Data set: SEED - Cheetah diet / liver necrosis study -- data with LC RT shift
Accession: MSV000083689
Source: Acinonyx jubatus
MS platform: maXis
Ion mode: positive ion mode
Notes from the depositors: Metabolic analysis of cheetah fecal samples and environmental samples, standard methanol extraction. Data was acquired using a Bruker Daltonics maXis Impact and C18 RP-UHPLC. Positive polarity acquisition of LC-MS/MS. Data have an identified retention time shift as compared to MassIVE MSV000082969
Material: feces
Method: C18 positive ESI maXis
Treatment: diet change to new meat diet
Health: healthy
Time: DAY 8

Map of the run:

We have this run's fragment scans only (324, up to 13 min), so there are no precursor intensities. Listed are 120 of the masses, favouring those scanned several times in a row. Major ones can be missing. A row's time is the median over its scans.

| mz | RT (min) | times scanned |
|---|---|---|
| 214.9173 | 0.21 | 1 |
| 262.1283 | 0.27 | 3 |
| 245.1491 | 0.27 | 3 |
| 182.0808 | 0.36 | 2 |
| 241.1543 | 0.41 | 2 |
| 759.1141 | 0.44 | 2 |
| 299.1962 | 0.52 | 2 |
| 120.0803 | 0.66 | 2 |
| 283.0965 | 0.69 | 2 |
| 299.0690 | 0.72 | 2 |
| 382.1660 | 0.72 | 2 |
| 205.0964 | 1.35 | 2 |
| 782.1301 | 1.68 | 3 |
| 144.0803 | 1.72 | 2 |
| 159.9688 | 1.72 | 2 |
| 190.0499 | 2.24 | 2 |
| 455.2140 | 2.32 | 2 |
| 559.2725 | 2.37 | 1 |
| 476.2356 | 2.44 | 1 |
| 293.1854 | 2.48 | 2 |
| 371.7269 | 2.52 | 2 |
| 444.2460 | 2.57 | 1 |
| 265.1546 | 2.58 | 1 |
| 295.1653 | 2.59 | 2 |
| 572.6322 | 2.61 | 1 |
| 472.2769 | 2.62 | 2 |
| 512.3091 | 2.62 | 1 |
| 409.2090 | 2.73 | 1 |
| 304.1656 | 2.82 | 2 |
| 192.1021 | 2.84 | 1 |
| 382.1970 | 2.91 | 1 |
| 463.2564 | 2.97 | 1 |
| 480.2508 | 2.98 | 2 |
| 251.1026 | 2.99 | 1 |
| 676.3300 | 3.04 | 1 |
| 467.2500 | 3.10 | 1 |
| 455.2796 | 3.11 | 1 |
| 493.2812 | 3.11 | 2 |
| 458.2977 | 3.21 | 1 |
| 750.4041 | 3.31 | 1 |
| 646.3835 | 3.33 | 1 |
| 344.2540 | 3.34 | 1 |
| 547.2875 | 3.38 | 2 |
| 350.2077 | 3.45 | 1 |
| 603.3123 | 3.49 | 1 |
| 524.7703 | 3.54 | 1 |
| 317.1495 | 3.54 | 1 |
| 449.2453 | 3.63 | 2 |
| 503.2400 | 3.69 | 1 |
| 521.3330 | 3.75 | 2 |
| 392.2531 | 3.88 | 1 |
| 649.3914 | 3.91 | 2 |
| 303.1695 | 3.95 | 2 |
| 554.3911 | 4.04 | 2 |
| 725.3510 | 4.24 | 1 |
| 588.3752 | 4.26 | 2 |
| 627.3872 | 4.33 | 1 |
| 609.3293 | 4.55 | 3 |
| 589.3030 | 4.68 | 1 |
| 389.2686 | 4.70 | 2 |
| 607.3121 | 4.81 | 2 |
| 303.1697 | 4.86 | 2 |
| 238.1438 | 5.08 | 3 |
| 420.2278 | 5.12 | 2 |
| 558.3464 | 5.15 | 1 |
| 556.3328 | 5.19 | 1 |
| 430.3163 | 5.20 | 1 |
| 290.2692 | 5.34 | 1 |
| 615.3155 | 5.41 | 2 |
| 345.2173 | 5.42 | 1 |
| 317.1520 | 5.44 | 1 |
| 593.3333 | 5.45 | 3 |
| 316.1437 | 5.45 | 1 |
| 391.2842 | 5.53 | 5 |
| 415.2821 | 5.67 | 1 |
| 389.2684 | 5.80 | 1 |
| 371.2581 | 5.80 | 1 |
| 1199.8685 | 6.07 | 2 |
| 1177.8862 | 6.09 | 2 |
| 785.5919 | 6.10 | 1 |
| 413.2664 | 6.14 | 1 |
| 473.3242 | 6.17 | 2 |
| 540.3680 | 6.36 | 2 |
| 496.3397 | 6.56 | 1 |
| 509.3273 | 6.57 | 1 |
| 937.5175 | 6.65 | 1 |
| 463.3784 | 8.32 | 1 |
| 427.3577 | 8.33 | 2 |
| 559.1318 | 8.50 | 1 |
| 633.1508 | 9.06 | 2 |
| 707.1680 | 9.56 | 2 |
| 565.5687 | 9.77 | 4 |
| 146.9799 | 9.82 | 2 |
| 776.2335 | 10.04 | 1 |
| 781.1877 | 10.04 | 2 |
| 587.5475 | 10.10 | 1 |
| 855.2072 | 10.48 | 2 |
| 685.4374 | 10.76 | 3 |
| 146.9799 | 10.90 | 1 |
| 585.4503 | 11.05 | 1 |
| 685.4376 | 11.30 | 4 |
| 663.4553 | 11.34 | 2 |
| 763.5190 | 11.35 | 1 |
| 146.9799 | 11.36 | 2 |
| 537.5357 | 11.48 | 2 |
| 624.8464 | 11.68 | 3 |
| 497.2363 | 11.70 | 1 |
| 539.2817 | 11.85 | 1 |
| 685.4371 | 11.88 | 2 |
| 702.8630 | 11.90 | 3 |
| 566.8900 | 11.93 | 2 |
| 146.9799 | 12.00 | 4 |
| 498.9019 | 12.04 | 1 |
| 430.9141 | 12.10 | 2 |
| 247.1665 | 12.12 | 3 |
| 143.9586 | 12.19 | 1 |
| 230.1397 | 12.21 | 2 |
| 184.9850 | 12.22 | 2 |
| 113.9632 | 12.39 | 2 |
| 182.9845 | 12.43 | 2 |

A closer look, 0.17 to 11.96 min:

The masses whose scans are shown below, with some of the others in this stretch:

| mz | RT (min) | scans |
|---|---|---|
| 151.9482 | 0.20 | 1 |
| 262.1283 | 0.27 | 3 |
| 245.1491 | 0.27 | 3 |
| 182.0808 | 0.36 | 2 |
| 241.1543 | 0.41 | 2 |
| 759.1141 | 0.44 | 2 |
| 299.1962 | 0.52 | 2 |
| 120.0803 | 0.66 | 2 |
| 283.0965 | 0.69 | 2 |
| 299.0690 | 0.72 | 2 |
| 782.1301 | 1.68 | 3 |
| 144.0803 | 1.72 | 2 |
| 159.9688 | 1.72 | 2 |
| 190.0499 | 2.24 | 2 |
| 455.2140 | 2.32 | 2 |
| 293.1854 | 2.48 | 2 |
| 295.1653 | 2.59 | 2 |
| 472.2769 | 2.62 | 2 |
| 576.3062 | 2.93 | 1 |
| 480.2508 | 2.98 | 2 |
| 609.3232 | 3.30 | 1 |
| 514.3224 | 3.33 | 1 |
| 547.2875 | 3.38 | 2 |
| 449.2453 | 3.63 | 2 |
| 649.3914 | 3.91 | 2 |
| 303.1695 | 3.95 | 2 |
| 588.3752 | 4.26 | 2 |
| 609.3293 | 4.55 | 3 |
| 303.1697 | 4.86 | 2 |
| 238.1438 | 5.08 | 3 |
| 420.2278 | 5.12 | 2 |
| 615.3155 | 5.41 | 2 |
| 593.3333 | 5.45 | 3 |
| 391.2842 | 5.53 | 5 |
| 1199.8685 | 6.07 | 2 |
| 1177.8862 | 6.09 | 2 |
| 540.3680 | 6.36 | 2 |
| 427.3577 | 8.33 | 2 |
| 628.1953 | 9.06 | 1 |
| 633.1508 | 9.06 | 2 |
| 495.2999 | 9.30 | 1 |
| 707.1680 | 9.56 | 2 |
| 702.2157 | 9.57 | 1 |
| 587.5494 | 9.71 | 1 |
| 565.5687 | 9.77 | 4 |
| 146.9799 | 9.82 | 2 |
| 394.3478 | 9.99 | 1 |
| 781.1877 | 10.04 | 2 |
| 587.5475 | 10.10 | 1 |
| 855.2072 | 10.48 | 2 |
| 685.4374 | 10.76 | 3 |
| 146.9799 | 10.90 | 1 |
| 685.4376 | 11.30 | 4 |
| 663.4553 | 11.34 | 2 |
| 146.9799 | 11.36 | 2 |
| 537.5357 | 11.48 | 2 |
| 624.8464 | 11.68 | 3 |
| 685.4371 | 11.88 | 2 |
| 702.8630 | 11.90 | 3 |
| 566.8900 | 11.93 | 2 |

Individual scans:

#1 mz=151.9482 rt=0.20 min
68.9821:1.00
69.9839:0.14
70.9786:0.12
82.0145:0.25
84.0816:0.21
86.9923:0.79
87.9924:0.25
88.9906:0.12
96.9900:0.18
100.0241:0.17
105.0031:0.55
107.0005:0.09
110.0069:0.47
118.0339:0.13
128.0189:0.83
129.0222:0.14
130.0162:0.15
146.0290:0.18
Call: Unassigned.

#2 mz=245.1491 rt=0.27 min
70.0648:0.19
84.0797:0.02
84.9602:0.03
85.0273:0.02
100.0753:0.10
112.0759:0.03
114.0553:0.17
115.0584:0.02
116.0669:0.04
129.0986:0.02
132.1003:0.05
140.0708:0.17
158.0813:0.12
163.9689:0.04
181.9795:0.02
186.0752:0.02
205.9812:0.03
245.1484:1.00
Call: Likely formula C11H21N2O4 ([M]+, ion C11H21N2O4+). Likely class: Carboxylic acids and derivatives.
Chance of each structure for C11H21N2O4 [M]+: 18% C[N+](C)(C)C(CO)C(=O)N1CCCC1C(=O)O (in silico) | 82% other
Peak formulas, by exact mass: 70.0648: C4H8N+ | 84.0797: C5H10N+ | 85.0273: C4H5O2+ | 100.0753: C5H10NO+ | 112.0759: C6H10NO+ | 114.0553: C5H8NO2+ | 140.0708: C7H10NO2+ | 158.0813: C7H12NO3+ | 186.0752: C8H12NO4+ | 245.1484: C11H21N2O4+ precursor

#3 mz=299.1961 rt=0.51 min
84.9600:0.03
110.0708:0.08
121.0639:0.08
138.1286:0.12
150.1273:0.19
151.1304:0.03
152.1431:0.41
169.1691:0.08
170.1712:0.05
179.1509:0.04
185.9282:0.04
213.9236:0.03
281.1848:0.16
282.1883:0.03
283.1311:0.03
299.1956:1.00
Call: Likely formula C15H26N2O4 ([M+H]+, ion C15H27N2O4+).
Chance of each structure for C15H26N2O4 [M+H]+: 17% O=C(O)CCC(NCC1CCCN2CCCCC12)C(=O)O (in silico) | 83% other
Peak formulas, by exact mass: 121.0639: C8H9O+ | 150.1273: C10H16N+ | 152.1431: C10H18N+ | 169.1691: C10H21N2+ | 281.1848: C15H25N2O3+ | 299.1956: C15H27N2O4+ precursor

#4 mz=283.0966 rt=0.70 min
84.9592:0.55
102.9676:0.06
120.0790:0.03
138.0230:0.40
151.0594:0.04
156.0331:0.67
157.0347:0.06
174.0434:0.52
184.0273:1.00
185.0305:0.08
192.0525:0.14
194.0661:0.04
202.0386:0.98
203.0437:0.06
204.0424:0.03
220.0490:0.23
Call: Probably not a sample metabolite as such: calcium adduct ion, CaC11H19N2O4+.

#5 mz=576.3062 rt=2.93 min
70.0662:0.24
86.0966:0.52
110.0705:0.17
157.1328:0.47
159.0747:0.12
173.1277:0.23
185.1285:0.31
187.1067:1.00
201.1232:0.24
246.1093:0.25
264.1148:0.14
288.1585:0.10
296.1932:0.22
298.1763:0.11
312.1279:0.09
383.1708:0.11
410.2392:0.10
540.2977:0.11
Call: Fragments with one fitting formula: 110.0705 C5H8N3+, 86.0966 C5H12N+.

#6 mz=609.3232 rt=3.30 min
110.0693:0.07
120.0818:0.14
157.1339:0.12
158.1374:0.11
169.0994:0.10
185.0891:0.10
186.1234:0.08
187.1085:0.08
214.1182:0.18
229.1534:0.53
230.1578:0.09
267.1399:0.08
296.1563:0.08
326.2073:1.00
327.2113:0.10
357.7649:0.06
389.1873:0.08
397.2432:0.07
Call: Tentative composition C26H46N6NaO9+. This ion alone may not settle the call.
Peak formulas, by exact mass: 110.0693: C3H9N3Na+ | 157.1339: C8H17N2O+ | 185.0891: C6H14N2NaO3+ | 186.1234: C8H16N3O2+ | 187.1085: C11H16NaO+ | 214.1182: C9H16N3O3+ | 229.1534: C11H21N2O3+ | 267.1399: C7H19N6O5+ | 389.1873: C15H30N2NaO8+

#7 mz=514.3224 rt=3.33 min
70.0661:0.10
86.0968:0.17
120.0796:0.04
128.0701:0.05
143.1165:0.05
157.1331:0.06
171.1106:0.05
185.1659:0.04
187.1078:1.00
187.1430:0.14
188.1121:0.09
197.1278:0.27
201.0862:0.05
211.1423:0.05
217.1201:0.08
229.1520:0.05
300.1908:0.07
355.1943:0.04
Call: Tentative composition C24H44N5O7+.
Peak formulas, by exact mass: 86.0968: C5H12N+ | 120.0796: C8H10N+ | 128.0701: C6H10NO2+ | 157.1331: C8H17N2O+ | 187.1078: C8H15N2O3+ | 187.1430: C9H19N2O2+ | 197.1278: C10H17N2O2+ | 201.0862: C8H13N2O4+ | 300.1908: C14H26N3O4+

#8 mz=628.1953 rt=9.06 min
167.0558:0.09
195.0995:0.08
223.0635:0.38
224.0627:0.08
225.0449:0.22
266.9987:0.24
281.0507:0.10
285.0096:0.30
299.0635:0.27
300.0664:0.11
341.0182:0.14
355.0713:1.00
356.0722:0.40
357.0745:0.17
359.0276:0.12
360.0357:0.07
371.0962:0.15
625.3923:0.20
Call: Fragments with one fitting formula: 167.0558 C6H7N4O2+. Candidate ion formulas, none certain: C30H34N3O10S+ 0.08.

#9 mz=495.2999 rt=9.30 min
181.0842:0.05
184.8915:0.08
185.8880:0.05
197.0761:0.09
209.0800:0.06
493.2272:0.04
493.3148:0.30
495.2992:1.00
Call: Tentative composition C33H39N2O2+. A better scan would help confirm this.

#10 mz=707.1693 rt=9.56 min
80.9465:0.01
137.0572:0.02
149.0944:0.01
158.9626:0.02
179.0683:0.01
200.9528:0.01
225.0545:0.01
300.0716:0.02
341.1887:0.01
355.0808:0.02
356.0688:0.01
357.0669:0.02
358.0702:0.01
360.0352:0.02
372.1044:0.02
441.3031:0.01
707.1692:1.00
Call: Likely siloxane background ion. A better scan would help confirm this.

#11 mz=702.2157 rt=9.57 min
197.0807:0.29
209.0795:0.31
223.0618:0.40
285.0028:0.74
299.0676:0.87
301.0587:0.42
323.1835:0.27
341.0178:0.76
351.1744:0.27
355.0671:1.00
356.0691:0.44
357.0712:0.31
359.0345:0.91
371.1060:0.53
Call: Likely siloxane background ion.

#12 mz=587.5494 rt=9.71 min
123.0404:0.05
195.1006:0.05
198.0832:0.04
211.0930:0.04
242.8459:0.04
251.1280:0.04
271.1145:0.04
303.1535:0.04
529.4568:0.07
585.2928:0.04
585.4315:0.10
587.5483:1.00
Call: Composition C36H72N2NaO2+; not identified further. This ion alone may not settle the call.

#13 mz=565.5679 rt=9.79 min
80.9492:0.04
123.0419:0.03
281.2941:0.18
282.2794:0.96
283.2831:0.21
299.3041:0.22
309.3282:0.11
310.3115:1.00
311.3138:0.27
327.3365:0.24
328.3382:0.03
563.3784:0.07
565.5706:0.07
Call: Tentative composition C36H73N2O2+. This spectrum alone may not be enough to confirm it.
Chance of each structure for C36H72N2O2 [M+H]+: 10% N-[2-(hexadecanoylamino)ethyl]octadecanamide, CCCCCCCCCCCCCCCCCC(=O)NCCNC(=O)CCCCCCCCCCCCCCC | 4% CCCCCCCCCCCCCCCC(=O)NCCN(CC)C(=O)CCCCCCCCCCCCCCC (in silico) | 86% other
Peak formulas, by exact mass: 281.2941: C18H37N2+ | 282.2794: C18H36NO+ | 299.3041: C18H39N2O+ | 327.3365: C20H43N2O+ | 565.5706: C36H73N2O2+ precursor

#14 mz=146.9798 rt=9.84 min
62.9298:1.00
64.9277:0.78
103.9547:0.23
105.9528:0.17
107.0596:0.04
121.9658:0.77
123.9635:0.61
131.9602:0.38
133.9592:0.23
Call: Likely inorganic or metal-containing ion.

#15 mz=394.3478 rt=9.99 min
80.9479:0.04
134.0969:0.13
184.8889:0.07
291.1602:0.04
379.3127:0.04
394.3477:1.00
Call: Tentative composition C28H44N+. A better scan would help confirm this.

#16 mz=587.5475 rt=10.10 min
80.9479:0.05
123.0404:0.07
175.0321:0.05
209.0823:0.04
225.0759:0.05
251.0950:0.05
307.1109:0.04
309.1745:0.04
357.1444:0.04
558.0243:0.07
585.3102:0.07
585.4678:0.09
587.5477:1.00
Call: Composition C36H72N2NaO2+; not identified further. This ion alone may not settle the call.

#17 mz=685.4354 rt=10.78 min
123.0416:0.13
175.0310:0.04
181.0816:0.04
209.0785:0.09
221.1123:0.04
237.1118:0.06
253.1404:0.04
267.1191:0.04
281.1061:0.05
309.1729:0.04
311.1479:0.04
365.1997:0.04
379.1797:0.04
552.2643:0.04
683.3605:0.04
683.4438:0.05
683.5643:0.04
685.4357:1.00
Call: Composition C42H63NaO4P+; not identified further. This ion alone may not settle the call.

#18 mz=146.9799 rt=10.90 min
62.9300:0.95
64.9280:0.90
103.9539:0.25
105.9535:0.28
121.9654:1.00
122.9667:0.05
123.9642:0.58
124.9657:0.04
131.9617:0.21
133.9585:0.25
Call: Likely inorganic or metal-containing ion.

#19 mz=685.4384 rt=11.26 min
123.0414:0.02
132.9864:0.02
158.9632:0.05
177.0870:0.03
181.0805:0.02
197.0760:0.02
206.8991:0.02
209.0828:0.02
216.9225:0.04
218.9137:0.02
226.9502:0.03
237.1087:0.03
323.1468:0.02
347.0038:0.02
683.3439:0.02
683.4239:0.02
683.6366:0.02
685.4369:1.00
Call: Tentative composition C42H63NaO4P+. A better scan would help confirm this.

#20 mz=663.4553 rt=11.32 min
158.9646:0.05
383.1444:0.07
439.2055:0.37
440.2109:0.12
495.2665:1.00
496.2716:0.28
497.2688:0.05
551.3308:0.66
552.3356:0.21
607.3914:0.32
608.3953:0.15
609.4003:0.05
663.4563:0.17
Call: Level 2: Tris(2,4-di-tert-butylphenyl)phosphate | C42H63O4P | [M+H]+ | CC(C)(C)c1ccc(OP(=O)(Oc2ccc(C(C)(C)C)cc2C(C)(C)C)Oc2ccc(C(C)(C)C)cc2C(C)(C)C)c(C(C)(C)C)c1. Compound class: Organic acids and derivatives / Organic phosphoric acids and derivatives.
Peak formulas, by exact mass: 495.2665: C30H40O4P+ | 607.3914: C38H56O4P+ | 663.4563: C42H64O4P+ precursor

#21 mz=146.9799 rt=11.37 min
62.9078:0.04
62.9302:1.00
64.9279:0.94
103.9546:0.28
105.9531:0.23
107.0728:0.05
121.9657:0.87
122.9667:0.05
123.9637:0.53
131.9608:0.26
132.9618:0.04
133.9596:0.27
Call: Likely inorganic or metal-containing ion.

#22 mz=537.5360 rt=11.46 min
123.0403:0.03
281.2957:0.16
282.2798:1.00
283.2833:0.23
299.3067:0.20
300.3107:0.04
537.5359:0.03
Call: Tentative composition C34H69N2O2+. A better scan would help confirm this.

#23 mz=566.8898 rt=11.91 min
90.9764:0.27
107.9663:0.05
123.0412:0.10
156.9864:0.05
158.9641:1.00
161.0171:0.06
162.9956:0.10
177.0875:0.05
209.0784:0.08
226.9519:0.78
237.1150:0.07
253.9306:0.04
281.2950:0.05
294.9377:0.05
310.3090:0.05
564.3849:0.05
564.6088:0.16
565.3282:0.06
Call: Likely salt cluster ion.

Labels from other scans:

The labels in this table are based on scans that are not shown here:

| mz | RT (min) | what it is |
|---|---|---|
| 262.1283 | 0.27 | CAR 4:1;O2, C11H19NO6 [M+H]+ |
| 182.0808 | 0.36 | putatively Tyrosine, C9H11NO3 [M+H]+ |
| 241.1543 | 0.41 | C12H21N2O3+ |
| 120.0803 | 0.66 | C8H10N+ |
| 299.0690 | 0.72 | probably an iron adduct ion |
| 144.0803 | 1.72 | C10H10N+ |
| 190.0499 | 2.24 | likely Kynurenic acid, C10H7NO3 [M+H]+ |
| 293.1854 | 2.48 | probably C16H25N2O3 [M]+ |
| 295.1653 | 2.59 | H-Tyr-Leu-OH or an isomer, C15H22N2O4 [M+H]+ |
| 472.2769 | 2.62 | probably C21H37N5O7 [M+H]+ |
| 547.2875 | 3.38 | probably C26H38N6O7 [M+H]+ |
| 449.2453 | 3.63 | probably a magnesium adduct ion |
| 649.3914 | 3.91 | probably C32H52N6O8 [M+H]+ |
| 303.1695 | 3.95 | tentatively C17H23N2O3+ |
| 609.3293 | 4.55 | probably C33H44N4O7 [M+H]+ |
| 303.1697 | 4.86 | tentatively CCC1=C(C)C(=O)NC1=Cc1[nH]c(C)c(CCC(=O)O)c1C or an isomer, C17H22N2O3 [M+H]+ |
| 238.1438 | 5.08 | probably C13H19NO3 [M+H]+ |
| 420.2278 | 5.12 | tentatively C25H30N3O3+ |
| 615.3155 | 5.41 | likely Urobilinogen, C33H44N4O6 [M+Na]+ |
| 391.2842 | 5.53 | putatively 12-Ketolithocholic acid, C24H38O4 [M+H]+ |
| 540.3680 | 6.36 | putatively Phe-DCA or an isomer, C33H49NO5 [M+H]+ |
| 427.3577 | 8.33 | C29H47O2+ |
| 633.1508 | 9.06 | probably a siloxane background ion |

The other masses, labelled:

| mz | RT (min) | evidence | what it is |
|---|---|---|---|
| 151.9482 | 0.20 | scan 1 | unassigned |
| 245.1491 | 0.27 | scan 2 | probably C11H21N2O4 [M]+ |
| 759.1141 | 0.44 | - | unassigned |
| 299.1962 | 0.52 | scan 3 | probably C15H26N2O4 [M+H]+ |
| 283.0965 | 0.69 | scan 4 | probably a calcium adduct ion |
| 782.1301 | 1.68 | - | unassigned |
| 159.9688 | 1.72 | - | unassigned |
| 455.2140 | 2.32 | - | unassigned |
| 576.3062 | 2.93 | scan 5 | unassigned |
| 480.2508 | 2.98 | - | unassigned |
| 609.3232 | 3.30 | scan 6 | tentatively C26H46N6NaO9+ |
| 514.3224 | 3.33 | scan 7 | tentatively C24H44N5O7+ |
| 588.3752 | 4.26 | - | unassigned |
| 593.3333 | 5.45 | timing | probably [M+H]+ of the molecule that gives 615.3155 (likely Urobilinogen) |
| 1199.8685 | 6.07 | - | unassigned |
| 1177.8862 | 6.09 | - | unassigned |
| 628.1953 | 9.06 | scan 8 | unassigned |
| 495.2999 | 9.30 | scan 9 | tentatively C33H39N2O2+ |
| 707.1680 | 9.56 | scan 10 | probably a siloxane background ion |
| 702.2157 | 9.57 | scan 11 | probably a siloxane background ion |
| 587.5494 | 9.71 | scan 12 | probably C36H72N2NaO2+ |
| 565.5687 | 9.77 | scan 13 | tentatively C36H73N2O2+ |
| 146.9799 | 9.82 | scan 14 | probably an inorganic or metal-containing ion |
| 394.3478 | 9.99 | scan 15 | tentatively C28H44N+ |
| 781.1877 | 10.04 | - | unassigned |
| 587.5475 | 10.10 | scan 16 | probably C36H72N2NaO2+ |
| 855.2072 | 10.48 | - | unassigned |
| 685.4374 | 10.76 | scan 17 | probably C42H63NaO4P+ |
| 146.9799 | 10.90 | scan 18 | probably an inorganic or metal-containing ion |
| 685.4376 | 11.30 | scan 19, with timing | probably [M+Na]+ of the molecule that gives 663.4553 (putatively Tris(2,4-di-tert-butylphenyl)phosphate), usually a lab contaminant |
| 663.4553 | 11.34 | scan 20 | putatively Tris(2,4-di-tert-butylphenyl)phosphate, C42H63O4P [M+H]+, usually a lab contaminant |
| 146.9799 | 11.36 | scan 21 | probably an inorganic or metal-containing ion |
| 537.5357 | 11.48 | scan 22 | tentatively C34H69N2O2+ |
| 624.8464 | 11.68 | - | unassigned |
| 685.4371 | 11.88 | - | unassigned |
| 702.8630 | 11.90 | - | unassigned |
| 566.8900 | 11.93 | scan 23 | probably a salt cluster ion |

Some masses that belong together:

- At 5.41 min, 2 masses probably come from one molecule, likely Urobilinogen (C33H44N4O6): 615.3155 [M+Na]+ and 593.3333 [M+H]+.
- At 11.34 min, 2 masses probably come from one molecule, putatively Tris(2,4-di-tert-butylphenyl)phosphate (C42H63O4P), usually a lab contaminant: 663.4553 [M+H]+ and 685.4376 [M+Na]+.